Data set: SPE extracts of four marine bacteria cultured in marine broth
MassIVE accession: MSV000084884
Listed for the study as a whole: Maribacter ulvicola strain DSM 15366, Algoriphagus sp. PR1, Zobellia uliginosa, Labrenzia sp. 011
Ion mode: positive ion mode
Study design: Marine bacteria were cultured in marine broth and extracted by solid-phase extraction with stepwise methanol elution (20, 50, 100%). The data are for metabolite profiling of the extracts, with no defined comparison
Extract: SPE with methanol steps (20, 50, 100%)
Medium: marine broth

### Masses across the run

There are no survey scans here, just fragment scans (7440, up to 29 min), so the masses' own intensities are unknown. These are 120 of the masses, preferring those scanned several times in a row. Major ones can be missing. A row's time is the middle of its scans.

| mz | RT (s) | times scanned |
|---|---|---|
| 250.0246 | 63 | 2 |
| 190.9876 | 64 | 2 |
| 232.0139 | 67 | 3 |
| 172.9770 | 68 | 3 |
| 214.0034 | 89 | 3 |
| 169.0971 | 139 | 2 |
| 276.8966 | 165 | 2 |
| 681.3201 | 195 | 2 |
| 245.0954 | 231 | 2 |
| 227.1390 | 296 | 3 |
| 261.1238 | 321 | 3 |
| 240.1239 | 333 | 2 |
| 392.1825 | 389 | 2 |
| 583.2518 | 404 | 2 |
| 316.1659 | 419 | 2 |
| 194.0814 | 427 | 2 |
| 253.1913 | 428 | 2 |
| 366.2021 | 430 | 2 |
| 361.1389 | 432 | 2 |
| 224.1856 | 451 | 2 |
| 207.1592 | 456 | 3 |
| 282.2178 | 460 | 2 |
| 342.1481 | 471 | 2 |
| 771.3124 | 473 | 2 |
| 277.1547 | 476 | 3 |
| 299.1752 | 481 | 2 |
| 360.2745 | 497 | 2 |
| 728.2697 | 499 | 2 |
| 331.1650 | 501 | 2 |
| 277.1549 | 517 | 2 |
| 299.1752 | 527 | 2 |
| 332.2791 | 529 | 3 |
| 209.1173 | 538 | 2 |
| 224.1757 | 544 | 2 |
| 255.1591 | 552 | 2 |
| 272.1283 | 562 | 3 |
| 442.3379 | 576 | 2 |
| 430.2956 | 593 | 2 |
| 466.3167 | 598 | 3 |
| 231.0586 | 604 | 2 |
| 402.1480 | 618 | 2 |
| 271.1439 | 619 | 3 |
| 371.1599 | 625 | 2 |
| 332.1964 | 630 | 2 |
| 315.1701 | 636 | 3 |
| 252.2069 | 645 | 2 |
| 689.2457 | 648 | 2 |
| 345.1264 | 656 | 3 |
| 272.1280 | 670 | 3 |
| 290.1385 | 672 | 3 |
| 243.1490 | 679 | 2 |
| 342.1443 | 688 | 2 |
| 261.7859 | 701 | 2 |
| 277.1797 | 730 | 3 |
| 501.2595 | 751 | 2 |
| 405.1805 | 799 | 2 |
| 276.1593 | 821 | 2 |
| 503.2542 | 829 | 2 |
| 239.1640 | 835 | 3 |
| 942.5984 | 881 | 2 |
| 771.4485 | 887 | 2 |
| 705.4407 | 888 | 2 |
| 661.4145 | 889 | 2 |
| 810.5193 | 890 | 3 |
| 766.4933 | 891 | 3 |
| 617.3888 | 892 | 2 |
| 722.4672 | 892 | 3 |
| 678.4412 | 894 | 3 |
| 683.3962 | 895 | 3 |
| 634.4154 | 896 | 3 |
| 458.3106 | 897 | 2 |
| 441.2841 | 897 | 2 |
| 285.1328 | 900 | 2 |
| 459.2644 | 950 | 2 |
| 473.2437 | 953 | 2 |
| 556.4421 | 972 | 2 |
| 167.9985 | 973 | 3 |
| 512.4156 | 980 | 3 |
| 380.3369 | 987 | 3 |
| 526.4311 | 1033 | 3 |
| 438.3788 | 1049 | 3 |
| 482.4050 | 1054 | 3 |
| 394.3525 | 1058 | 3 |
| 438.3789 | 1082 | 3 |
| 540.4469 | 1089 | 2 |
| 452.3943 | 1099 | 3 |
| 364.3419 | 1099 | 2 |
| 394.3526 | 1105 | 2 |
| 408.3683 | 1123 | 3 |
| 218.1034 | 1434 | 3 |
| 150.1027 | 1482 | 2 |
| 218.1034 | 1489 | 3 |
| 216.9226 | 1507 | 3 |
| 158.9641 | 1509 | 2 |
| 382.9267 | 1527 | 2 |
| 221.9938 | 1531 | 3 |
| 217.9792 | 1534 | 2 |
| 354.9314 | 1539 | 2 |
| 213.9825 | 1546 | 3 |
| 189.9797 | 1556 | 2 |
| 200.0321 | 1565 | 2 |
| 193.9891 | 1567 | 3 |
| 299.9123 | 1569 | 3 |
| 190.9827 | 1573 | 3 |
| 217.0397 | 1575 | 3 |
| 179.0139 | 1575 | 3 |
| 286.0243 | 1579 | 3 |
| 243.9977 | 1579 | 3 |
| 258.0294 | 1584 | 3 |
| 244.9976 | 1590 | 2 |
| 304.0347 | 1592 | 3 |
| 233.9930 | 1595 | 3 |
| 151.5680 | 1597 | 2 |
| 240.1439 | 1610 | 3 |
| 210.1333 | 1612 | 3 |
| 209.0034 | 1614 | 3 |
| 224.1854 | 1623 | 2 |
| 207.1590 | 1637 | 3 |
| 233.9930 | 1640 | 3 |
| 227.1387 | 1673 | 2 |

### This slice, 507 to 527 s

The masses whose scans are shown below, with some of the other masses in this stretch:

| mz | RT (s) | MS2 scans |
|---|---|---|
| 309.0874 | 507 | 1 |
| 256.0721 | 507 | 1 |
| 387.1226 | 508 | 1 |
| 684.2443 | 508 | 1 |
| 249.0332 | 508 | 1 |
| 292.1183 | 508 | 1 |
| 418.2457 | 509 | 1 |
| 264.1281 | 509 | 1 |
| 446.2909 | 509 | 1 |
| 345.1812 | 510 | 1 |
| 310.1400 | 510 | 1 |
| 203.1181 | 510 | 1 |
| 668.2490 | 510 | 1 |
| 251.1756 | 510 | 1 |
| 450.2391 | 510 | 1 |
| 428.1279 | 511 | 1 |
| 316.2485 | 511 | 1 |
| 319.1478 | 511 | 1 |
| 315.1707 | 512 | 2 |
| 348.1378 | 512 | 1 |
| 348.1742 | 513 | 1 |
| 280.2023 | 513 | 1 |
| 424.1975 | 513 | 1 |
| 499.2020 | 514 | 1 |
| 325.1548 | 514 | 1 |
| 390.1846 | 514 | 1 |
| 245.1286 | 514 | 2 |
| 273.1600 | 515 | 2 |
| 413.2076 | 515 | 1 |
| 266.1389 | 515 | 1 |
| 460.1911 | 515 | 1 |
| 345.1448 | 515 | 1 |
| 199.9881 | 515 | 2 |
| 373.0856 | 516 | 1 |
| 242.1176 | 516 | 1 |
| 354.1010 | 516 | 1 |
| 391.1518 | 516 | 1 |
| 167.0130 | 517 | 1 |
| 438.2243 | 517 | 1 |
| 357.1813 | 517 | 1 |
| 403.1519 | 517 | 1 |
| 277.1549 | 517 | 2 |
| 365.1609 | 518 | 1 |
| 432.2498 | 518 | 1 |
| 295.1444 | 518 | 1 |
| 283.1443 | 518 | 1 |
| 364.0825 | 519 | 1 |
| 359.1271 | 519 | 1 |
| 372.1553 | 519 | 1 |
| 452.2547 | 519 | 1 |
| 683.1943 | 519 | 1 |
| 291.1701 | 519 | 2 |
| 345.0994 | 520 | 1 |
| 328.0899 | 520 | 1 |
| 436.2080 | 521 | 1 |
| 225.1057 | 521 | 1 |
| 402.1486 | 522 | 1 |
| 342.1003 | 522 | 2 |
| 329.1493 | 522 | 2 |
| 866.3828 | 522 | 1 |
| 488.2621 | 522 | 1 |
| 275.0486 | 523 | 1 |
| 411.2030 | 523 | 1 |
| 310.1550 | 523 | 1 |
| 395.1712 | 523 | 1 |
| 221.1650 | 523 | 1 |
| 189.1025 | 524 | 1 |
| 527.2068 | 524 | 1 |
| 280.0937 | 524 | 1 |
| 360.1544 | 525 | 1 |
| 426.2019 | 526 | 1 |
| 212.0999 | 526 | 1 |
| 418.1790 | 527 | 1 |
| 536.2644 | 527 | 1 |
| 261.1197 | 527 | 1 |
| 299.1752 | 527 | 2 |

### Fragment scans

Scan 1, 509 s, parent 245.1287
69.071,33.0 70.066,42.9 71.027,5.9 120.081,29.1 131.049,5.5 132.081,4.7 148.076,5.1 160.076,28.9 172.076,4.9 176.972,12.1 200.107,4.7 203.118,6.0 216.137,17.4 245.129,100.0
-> Likely cyclo(L-Phe-D-Pro), O=C1NC(Cc2ccccc2)C(=O)N2CCCC12 or a close isomer (C14H16N2O2, [M+H]+). Estimated probability 0.75.
Peak assignments: m/z 69.071 C5H9+; m/z 70.066 C4H8N+; m/z 120.081 C8H10N+; m/z 131.049 C9H7O+; m/z 132.081 C9H10N+; m/z 148.076 C9H10NO+ (C5H7NO lost); m/z 160.076 C10H10NO+ (C4H7NO lost); m/z 172.076 C11H10NO+ (C3H7NO lost); m/z 200.107 C13H14NO+ (CH3NO lost); m/z 203.118 C12H15N2O+ (C2H2O lost); m/z 245.129 C14H17N2O2+ (precursor)

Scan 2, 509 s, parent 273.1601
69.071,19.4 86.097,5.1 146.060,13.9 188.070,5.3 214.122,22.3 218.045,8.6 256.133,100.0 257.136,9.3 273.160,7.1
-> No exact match. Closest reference: Tryptophan butyl ester, CCCCOC(=O)C(N)Cc1c[nH]c2ccccc12 ([M+H]+ 261.1598), shifted by +12.0000 (+C). So [M+H]+ of C16H20N2O2. The scaffold is a hypothesis.
Peak assignments: m/z 69.071 C5H9+; m/z 146.060 C9H8NO+; m/z 188.070 C11H10NO2+ (C5H11N lost); m/z 214.122 C14H16NO+ (C2H5NO lost); m/z 256.133 C16H18NO2+ (NH3 lost); m/z 273.160 C16H21N2O2+ (precursor)

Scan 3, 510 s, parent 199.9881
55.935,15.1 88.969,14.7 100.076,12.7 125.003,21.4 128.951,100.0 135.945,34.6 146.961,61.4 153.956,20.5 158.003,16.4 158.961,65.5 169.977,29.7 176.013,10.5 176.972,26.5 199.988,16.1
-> Likely inorganic or metal-containing ion. Estimated probability 0.80.

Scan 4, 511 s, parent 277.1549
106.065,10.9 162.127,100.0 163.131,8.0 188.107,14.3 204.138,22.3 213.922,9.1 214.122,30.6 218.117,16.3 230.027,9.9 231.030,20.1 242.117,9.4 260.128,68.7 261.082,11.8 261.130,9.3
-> Likely formula C15H20N2O3 ([M+H]+, ion C15H21N2O3+). Estimated probability 0.93.
Peak assignments: m/z 106.065 C7H8N+; m/z 162.127 C11H16N+; m/z 188.107 C12H14NO+ (C3H7NO2 lost); m/z 204.138 C13H18NO+ (C2H3NO2 lost); m/z 214.122 C14H16NO+ (CH5NO2 lost); m/z 218.117 C13H16NO2+ (C2H5NO lost); m/z 242.117 C15H16NO2+ (H2O + NH3 lost); m/z 260.128 C15H18NO3+ (NH3 lost)

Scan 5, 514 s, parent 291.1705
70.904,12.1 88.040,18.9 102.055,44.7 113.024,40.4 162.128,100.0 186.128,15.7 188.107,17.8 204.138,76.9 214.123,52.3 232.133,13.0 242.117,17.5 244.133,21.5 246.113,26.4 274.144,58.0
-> Composition C16H23N2O3+; not identified further. Estimated probability 0.91.
Peak assignments: m/z 88.040 C3H6NO2+; m/z 102.055 C4H8NO2+; m/z 113.024 C5H5O3+; m/z 162.128 C11H16N+; m/z 186.128 C13H16N+; m/z 188.107 C12H14NO+; m/z 204.138 C13H18NO+ (C3H5NO2 lost); m/z 214.123 C14H16NO+ (C2H7NO2 lost); m/z 232.133 C14H18NO2+ (C2H5NO lost); m/z 242.117 C15H16NO2+; m/z 244.133 C15H18NO2+ (CH5NO lost); m/z 246.113 C14H16NO3+ (C2H7N lost); m/z 274.144 C16H20NO3+ (NH3 lost)

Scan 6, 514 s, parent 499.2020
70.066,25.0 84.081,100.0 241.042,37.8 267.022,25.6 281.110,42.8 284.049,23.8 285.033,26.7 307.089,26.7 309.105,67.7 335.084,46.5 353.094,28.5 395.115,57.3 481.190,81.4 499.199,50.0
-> Losses from the precursor: H2O to 481.190. By mass alone: 84.081 C5H10N+, 70.066 C4H8N+.

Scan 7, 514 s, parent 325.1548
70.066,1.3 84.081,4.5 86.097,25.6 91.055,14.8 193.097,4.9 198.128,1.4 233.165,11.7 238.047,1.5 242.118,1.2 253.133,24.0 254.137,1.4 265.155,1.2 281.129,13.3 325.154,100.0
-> Likely formula C19H20N2O3 ([M+H]+, ion C19H21N2O3+). Estimated probability 0.82.
Peak assignments: m/z 70.066 C4H8N+; m/z 84.081 C5H10N+; m/z 86.097 C5H12N+; m/z 91.055 C7H7+; m/z 193.097 C10H13N2O2+; m/z 198.128 C14H16N+; m/z 242.118 C15H16NO2+ (C4H5NO lost); m/z 253.133 C16H17N2O+ (C3H4O2 lost); m/z 281.129 C17H17N2O2+ (C2H4O lost); m/z 325.154 C19H21N2O3+ (precursor)

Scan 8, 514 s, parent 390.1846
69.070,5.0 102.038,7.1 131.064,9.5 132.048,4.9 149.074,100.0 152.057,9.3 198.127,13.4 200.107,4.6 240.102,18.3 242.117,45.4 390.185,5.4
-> By mass alone: 69.070 C5H9+. Candidate ion formulas, none certain: C20H28N3O3S+ 0.40.

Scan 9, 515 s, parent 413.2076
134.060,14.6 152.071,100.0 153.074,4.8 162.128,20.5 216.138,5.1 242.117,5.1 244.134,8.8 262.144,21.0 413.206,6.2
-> Likely formula C23H28N2O5 ([M+H]+, ion C23H29N2O5+). Estimated probability 0.72.
Peak assignments: m/z 134.060 C8H8NO+; m/z 152.071 C8H10NO2+; m/z 162.128 C11H16N+; m/z 216.138 C14H18NO+; m/z 242.117 C15H16NO2+; m/z 244.134 C15H18NO2+; m/z 262.144 C15H20NO3+; m/z 413.206 C23H29N2O5+ (precursor)

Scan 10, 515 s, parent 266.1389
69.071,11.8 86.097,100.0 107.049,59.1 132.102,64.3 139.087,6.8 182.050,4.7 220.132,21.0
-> Composition C14H20NO4+; not identified further. Estimated probability 1.00. Class: Carboxylic acids and derivatives.
Peak assignments: m/z 69.071 C5H9+; m/z 86.097 C5H12N+; m/z 107.049 C7H7O+; m/z 132.102 C6H14NO2+; m/z 220.132 C13H18NO2+ (CH2O2 lost)

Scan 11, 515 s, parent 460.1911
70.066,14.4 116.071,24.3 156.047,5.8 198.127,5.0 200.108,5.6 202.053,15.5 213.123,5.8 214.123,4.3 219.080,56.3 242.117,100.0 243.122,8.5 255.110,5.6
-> By mass alone: 116.071 C5H10NO2+, 70.066 C4H8N+. Candidate ion formulas, none certain: C23H30N3O5S+ 0.15.

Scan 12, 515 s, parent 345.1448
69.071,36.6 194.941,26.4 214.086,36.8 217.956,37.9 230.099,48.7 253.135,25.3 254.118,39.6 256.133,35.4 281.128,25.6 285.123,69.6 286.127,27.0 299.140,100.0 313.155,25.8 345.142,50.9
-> Losses from the precursor: CH2O2 to 299.140, C2H4O2 to 285.123, CH2O2 + H2O to 281.128. By mass alone: 69.071 C5H9+.

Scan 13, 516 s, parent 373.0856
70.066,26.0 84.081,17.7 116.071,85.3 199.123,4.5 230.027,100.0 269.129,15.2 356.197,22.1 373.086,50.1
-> Candidate ion formulas, none certain: C18H17N2O5S+ 0.52. The first would be C18H16N2O5S as [M+H]+. Assuming C18H17N2O5S+: assigned product ions: 269.129 C16H17N2O2+, 230.027 C12H8NO2S+, 116.071 C5H10NO2+, 84.081 C5H10N+, 70.066 C4H8N+.

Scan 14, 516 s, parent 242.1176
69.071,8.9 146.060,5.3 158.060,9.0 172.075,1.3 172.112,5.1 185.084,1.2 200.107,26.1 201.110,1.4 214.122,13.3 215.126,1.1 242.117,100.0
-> Composition C15H16NO2+; not identified further. Estimated probability 0.99.
Peak assignments: m/z 69.071 C5H9+; m/z 146.060 C9H8NO+ (C6H8O lost); m/z 158.060 C10H8NO+ (C5H8O lost); m/z 172.075 C11H10NO+ (C4H6O lost); m/z 172.112 C12H14N+ (C3H2O2 lost); m/z 200.107 C13H14NO+ (C2H2O lost); m/z 214.122 C14H16NO+ (CO lost); m/z 242.117 C15H16NO2+ (precursor)

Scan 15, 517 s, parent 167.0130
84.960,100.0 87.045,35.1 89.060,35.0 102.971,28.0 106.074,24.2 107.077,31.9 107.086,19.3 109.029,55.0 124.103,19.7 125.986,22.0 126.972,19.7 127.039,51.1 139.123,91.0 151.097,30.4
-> By mass alone: 87.045 C4H7O2+.

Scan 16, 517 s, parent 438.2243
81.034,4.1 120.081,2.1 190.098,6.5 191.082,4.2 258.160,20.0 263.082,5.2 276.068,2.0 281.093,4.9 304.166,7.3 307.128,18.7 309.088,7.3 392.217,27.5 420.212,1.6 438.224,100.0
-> Losses from the precursor: CH2O2 to 392.217, C6H12O6 to 258.160. By mass alone: 120.081 C8H10N+, 81.034 C5H5O+.

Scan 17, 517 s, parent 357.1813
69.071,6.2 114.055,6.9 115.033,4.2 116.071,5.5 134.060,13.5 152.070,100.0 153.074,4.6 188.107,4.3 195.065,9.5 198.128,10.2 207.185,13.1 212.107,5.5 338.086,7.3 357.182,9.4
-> Likely formula C20H24N2O4 ([M+H]+, ion C20H25N2O4+). Estimated probability 0.81.
Peak assignments: m/z 69.071 C5H9+; m/z 114.055 C5H8NO2+; m/z 116.071 C5H10NO2+; m/z 134.060 C8H8NO+; m/z 152.070 C8H10NO2+; m/z 188.107 C12H14NO+; m/z 195.065 C10H11O4+; m/z 198.128 C14H16N+; m/z 212.107 C14H14NO+; m/z 357.182 C20H25N2O4+ (precursor)

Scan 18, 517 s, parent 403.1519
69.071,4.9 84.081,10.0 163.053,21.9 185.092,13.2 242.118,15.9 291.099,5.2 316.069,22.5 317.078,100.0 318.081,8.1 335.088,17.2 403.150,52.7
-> Losses from the precursor: C5H8 to 335.088. By mass alone: 84.081 C5H10N+.

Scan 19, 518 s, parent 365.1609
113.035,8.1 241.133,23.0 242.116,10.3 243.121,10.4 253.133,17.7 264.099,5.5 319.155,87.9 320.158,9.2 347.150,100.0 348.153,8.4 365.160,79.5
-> Best ion formula, uncertain: C20H21N4O3+. Estimated probability 0.56.
Peak assignments: m/z 113.035 C4H5N2O2+; m/z 241.133 C15H17N2O+; m/z 253.133 C16H17N2O+; m/z 319.155 C19H19N4O+ (CH2O2 lost); m/z 347.150 C20H19N4O2+ (H2O lost); m/z 365.160 C20H21N4O3+ (precursor)

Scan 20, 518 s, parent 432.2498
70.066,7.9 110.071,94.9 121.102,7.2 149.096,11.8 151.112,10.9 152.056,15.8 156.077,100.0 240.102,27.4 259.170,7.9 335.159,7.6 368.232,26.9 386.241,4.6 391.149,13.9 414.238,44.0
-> Likely formula C23H33N3O5 ([M+H]+, ion C23H34N3O5+). Estimated probability 0.74.
Peak assignments: m/z 70.066 C4H8N+; m/z 110.071 C5H8N3+; m/z 121.102 C9H13+; m/z 149.096 C10H13O+; m/z 151.112 C10H15O+; m/z 156.077 C6H10N3O2+; m/z 240.102 C15H14NO2+; m/z 259.170 C17H23O2+; m/z 335.159 C17H23N2O5+ (C6H11N lost); m/z 368.232 C22H30N3O2+ (CH2O2 + H2O lost); m/z 414.238 C23H32N3O4+ (H2O lost)

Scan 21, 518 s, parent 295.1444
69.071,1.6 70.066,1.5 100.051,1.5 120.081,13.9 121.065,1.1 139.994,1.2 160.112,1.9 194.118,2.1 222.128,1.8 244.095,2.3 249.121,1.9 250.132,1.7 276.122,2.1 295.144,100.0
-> Likely formula C18H18N2O2 ([M+H]+, ion C18H19N2O2+). Estimated probability 0.79.
Peak assignments: m/z 69.071 C5H9+; m/z 70.066 C4H8N+; m/z 120.081 C8H10N+; m/z 121.065 C8H9O+; m/z 160.112 C11H14N+; m/z 222.128 C16H16N+ (C2H3NO2 lost); m/z 295.144 C18H19N2O2+ (precursor)

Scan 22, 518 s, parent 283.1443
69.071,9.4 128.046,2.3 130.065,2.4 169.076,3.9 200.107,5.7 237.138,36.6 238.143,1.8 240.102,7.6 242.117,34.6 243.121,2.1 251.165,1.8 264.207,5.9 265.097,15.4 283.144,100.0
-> Composition C17H19N2O2+; not identified further. Estimated probability 0.95.
Peak assignments: m/z 69.071 C5H9+; m/z 130.065 C9H8N+; m/z 169.076 C11H9N2+; m/z 200.107 C13H14NO+ (C4H5NO lost); m/z 237.138 C16H17N2+ (CH2O2 lost); m/z 240.102 C15H14NO2+ (C2H5N lost); m/z 242.117 C15H16NO2+ (C2H3N lost); m/z 283.144 C17H19N2O2+ (precursor)

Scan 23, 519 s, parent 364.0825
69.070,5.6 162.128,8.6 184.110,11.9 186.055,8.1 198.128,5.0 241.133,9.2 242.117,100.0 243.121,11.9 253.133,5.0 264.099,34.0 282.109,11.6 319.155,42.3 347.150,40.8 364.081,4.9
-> Best ion formula, uncertain: C15H19NNaO6S+. Another ion of the same compound would help confirm this.

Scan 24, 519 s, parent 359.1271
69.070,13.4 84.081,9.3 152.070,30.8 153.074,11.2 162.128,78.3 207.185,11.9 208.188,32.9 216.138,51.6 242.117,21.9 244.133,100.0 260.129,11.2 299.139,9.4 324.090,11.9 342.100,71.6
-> Best ion formula, uncertain: C15H23N2O6S+. Another ion of the same compound would help confirm this. Estimated probability 0.77.
Peak assignments: m/z 69.070 C5H9+; m/z 84.081 C5H10N+; m/z 152.070 C8H10NO2+; m/z 162.128 C11H16N+; m/z 207.185 C13H23N2+; m/z 216.138 C14H18NO+; m/z 260.129 C15H18NO3+; m/z 324.090 C15H18NO5S+ (H2O + NH3 lost); m/z 342.100 C15H20NO6S+ (NH3 lost)

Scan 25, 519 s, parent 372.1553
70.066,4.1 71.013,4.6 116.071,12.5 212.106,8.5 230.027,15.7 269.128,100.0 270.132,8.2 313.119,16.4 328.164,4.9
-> Likely formula C19H21N3O5 ([M+H]+, ion C19H22N3O5+). Estimated probability 0.72.
Peak assignments: m/z 70.066 C4H8N+; m/z 71.013 C3H3O2+; m/z 116.071 C5H10NO2+; m/z 212.106 C14H14NO+; m/z 269.128 C16H17N2O2+; m/z 313.119 C17H17N2O4+ (C2H5NO lost); m/z 328.164 C18H22N3O3+ (CO2 lost)

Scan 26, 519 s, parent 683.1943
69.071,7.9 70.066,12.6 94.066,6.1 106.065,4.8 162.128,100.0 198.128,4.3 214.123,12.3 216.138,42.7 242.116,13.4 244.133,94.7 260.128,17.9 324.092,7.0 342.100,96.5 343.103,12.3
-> The ion at 342.100 would be the monomer if this is a proton-bound dimer. By mass alone: 162.128 C11H16N+, 94.066 C6H8N+, 70.066 C4H8N+, 69.071 C5H9+. Candidate ion formulas, none certain: C29H35N2O17+ 0.29.

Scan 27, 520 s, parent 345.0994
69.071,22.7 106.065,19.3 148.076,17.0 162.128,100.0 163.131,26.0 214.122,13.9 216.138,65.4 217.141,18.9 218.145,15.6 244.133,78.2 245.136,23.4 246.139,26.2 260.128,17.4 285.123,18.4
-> By mass alone: 106.065 C7H8N+, 69.071 C5H9+.

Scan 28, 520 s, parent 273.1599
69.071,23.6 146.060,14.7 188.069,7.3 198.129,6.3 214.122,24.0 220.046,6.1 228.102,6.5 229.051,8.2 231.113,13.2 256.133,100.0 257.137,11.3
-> Likely formula C16H20N2O2 ([M+H]+, ion C16H21N2O2+). Estimated probability 0.92. Class: Indoles and derivatives.
Possible structures for C16H20N2O2 [M+H]+ (probability): R-n-dmat, C=CC(C)(C)n1cc(CC(N)C(=O)O)c2ccccc21 (8%); CC(C)=CCc1cccc2[nH]cc(CC(N)C(=O)O)c12 (4%); not listed (88%)
Peak assignments: m/z 69.071 C5H9+; m/z 146.060 C9H8NO+; m/z 198.129 C14H16N+ (C2H5NO2 lost); m/z 214.122 C14H16NO+ (C2H5NO lost); m/z 228.102 C14H14NO2+ (C2H7N lost); m/z 231.113 C13H15N2O2+ (C3H6 lost); m/z 256.133 C16H18NO2+ (NH3 lost)

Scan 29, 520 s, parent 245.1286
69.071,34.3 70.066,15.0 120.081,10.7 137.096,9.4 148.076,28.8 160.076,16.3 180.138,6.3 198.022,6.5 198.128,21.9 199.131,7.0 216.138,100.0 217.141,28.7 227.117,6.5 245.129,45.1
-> Best ion formula, uncertain: C14H17N2O2+.

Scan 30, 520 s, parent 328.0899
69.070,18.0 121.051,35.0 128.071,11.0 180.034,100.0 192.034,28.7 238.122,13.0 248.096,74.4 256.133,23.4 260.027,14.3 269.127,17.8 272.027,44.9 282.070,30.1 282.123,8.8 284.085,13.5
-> Losses from the precursor: C4H8 to 272.027, C5H8 to 260.027. By mass alone: 69.070 C5H9+.

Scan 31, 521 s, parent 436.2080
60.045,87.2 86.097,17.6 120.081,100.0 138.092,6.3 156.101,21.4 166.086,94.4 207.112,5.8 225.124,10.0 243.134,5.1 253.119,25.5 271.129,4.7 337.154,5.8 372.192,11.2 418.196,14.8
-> Likely formula C21H29N3O7 ([M+H]+, ion C21H30N3O7+). Estimated probability 0.98. Class: Carboxylic acids and derivatives.
Peak assignments: m/z 60.045 C2H6NO+; m/z 86.097 C5H12N+; m/z 120.081 C8H10N+; m/z 138.092 C8H12NO+; m/z 156.101 C8H14NO2+; m/z 166.086 C9H12NO2+; m/z 207.112 C11H15N2O2+; m/z 225.124 C11H17N2O3+; m/z 243.134 C11H19N2O4+; m/z 253.119 C12H17N2O4+; m/z 271.129 C12H19N2O5+; m/z 337.154 C20H21N2O3+; m/z 372.192 C20H26N3O4+ (CH2O2 + H2O lost); m/z 418.196 C21H28N3O6+ (H2O lost)

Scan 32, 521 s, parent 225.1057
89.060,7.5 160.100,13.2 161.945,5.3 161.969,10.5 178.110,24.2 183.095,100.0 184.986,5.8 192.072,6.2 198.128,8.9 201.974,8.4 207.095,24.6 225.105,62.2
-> Best ion formula, uncertain: C11H17N2OS+. Estimated probability 0.60.
Peak assignments: m/z 160.100 C10H12N2+•; m/z 178.110 C10H14N2O+•; m/z 183.095 C9H15N2S+ (C2H2O lost); m/z 207.095 C11H15N2S+ (H2O lost); m/z 225.105 C11H17N2OS+ (precursor)

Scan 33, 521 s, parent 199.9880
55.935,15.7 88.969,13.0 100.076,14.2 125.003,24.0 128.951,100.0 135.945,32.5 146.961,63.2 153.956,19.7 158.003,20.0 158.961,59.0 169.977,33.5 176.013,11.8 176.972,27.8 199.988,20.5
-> Likely iron adduct ion: FeC5H8N2O3+. Estimated probability 0.93.

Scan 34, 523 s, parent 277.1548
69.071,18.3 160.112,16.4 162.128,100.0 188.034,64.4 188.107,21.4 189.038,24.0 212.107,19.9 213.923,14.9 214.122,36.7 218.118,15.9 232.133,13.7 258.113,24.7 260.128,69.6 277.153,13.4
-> Likely formula C15H20N2O3 ([M+H]+, ion C15H21N2O3+). Estimated probability 0.88.
Peak assignments: m/z 69.071 C5H9+; m/z 160.112 C11H14N+; m/z 162.128 C11H16N+; m/z 188.107 C12H14NO+ (C3H7NO2 lost); m/z 212.107 C14H14NO+; m/z 214.122 C14H16NO+ (CH5NO2 lost); m/z 218.118 C13H16NO2+ (C2H5NO lost); m/z 232.133 C14H18NO2+ (CH3NO lost); m/z 260.128 C15H18NO3+ (NH3 lost); m/z 277.153 C15H21N2O3+ (precursor)

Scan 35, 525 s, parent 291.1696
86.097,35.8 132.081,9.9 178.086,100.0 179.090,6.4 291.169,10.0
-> Likely formula C16H22N2O3 ([M+H]+, ion C16H23N2O3+). Estimated probability 0.98.
Possible structures for C16H22N2O3 [M+H]+ (probability): CCC(C)C(N)C(=O)N1Cc2ccccc2CC1C(=O)O (17%); CC(C)CC(N)C(=O)N1Cc2ccccc2CC1C(=O)O (12%); not listed (71%)
Peak assignments: m/z 86.097 C5H12N+; m/z 132.081 C9H10N+; m/z 178.086 C10H12NO2+; m/z 291.169 C16H23N2O3+ (precursor)

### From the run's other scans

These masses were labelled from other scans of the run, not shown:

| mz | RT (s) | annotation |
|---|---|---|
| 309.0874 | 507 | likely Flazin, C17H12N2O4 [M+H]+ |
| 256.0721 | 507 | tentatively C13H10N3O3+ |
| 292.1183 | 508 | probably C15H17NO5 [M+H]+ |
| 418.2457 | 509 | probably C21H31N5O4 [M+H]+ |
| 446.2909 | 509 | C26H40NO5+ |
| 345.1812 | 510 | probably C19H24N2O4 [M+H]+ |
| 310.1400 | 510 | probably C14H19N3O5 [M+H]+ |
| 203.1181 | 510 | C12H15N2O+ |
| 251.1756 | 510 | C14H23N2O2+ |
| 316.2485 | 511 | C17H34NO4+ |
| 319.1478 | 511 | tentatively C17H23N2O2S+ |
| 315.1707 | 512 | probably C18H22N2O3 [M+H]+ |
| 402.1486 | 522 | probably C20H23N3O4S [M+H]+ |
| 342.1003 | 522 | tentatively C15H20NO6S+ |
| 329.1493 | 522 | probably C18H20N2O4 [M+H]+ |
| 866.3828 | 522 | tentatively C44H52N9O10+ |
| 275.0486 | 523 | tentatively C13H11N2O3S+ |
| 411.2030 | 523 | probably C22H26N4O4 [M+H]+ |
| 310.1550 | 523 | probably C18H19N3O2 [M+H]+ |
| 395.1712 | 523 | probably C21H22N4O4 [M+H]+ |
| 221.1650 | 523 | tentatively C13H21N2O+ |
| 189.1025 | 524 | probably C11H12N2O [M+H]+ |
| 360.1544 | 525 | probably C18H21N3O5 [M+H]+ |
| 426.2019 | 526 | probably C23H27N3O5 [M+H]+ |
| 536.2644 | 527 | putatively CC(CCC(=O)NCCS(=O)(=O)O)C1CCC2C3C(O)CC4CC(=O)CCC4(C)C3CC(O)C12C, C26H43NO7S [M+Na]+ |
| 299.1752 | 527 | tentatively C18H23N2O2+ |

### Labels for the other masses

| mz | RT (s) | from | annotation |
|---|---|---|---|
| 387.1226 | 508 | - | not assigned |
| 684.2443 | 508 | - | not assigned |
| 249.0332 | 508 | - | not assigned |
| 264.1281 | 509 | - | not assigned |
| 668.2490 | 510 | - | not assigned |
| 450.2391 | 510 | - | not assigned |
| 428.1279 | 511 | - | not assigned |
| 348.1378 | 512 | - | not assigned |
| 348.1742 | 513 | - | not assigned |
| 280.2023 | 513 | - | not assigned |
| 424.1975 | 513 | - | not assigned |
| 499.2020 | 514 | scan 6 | not assigned |
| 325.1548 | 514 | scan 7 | probably C19H20N2O3 [M+H]+ |
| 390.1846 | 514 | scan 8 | not assigned |
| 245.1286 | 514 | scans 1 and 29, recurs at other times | likely cyclo(L-Phe-D-Pro) or an isomer, C14H16N2O2 [M+H]+ (perhaps background, or a peak's tail) |
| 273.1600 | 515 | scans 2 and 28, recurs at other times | probably C16H20N2O2 [M+H]+ (perhaps background, or a peak's tail) |
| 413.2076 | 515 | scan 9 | probably C23H28N2O5 [M+H]+ |
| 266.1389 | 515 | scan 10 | C14H20NO4+ |
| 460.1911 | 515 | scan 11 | not assigned |
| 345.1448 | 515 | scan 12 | not assigned |
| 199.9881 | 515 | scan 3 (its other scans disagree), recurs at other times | probably an inorganic or metal-containing ion (perhaps background, or a peak's tail) |
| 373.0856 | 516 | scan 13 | not assigned |
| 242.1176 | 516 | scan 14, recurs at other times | C15H16NO2+ (perhaps background, or a peak's tail) |
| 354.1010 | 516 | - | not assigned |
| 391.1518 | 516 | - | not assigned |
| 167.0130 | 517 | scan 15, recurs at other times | not assigned (perhaps background, or a peak's tail) |
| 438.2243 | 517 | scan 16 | not assigned |
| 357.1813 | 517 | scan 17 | probably C20H24N2O4 [M+H]+ |
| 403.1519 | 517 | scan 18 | not assigned |
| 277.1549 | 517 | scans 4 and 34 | probably C15H20N2O3 [M+H]+ |
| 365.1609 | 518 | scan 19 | tentatively C20H21N4O3+ |
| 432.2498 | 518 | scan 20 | probably C23H33N3O5 [M+H]+ |
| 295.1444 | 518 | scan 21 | probably C18H18N2O2 [M+H]+ |
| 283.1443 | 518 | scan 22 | C17H19N2O2+ |
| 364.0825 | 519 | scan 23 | tentatively C15H19NNaO6S+ |
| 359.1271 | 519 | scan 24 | tentatively C15H23N2O6S+ |
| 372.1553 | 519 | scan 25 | probably C19H21N3O5 [M+H]+ |
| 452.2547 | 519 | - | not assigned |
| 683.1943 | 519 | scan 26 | not assigned |
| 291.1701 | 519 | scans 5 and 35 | probably C16H22N2O3 [M+H]+ |
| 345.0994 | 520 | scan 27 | not assigned |
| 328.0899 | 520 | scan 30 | not assigned |
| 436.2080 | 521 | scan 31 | probably C21H29N3O7 [M+H]+ |
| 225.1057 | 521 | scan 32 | tentatively C11H17N2OS+ |
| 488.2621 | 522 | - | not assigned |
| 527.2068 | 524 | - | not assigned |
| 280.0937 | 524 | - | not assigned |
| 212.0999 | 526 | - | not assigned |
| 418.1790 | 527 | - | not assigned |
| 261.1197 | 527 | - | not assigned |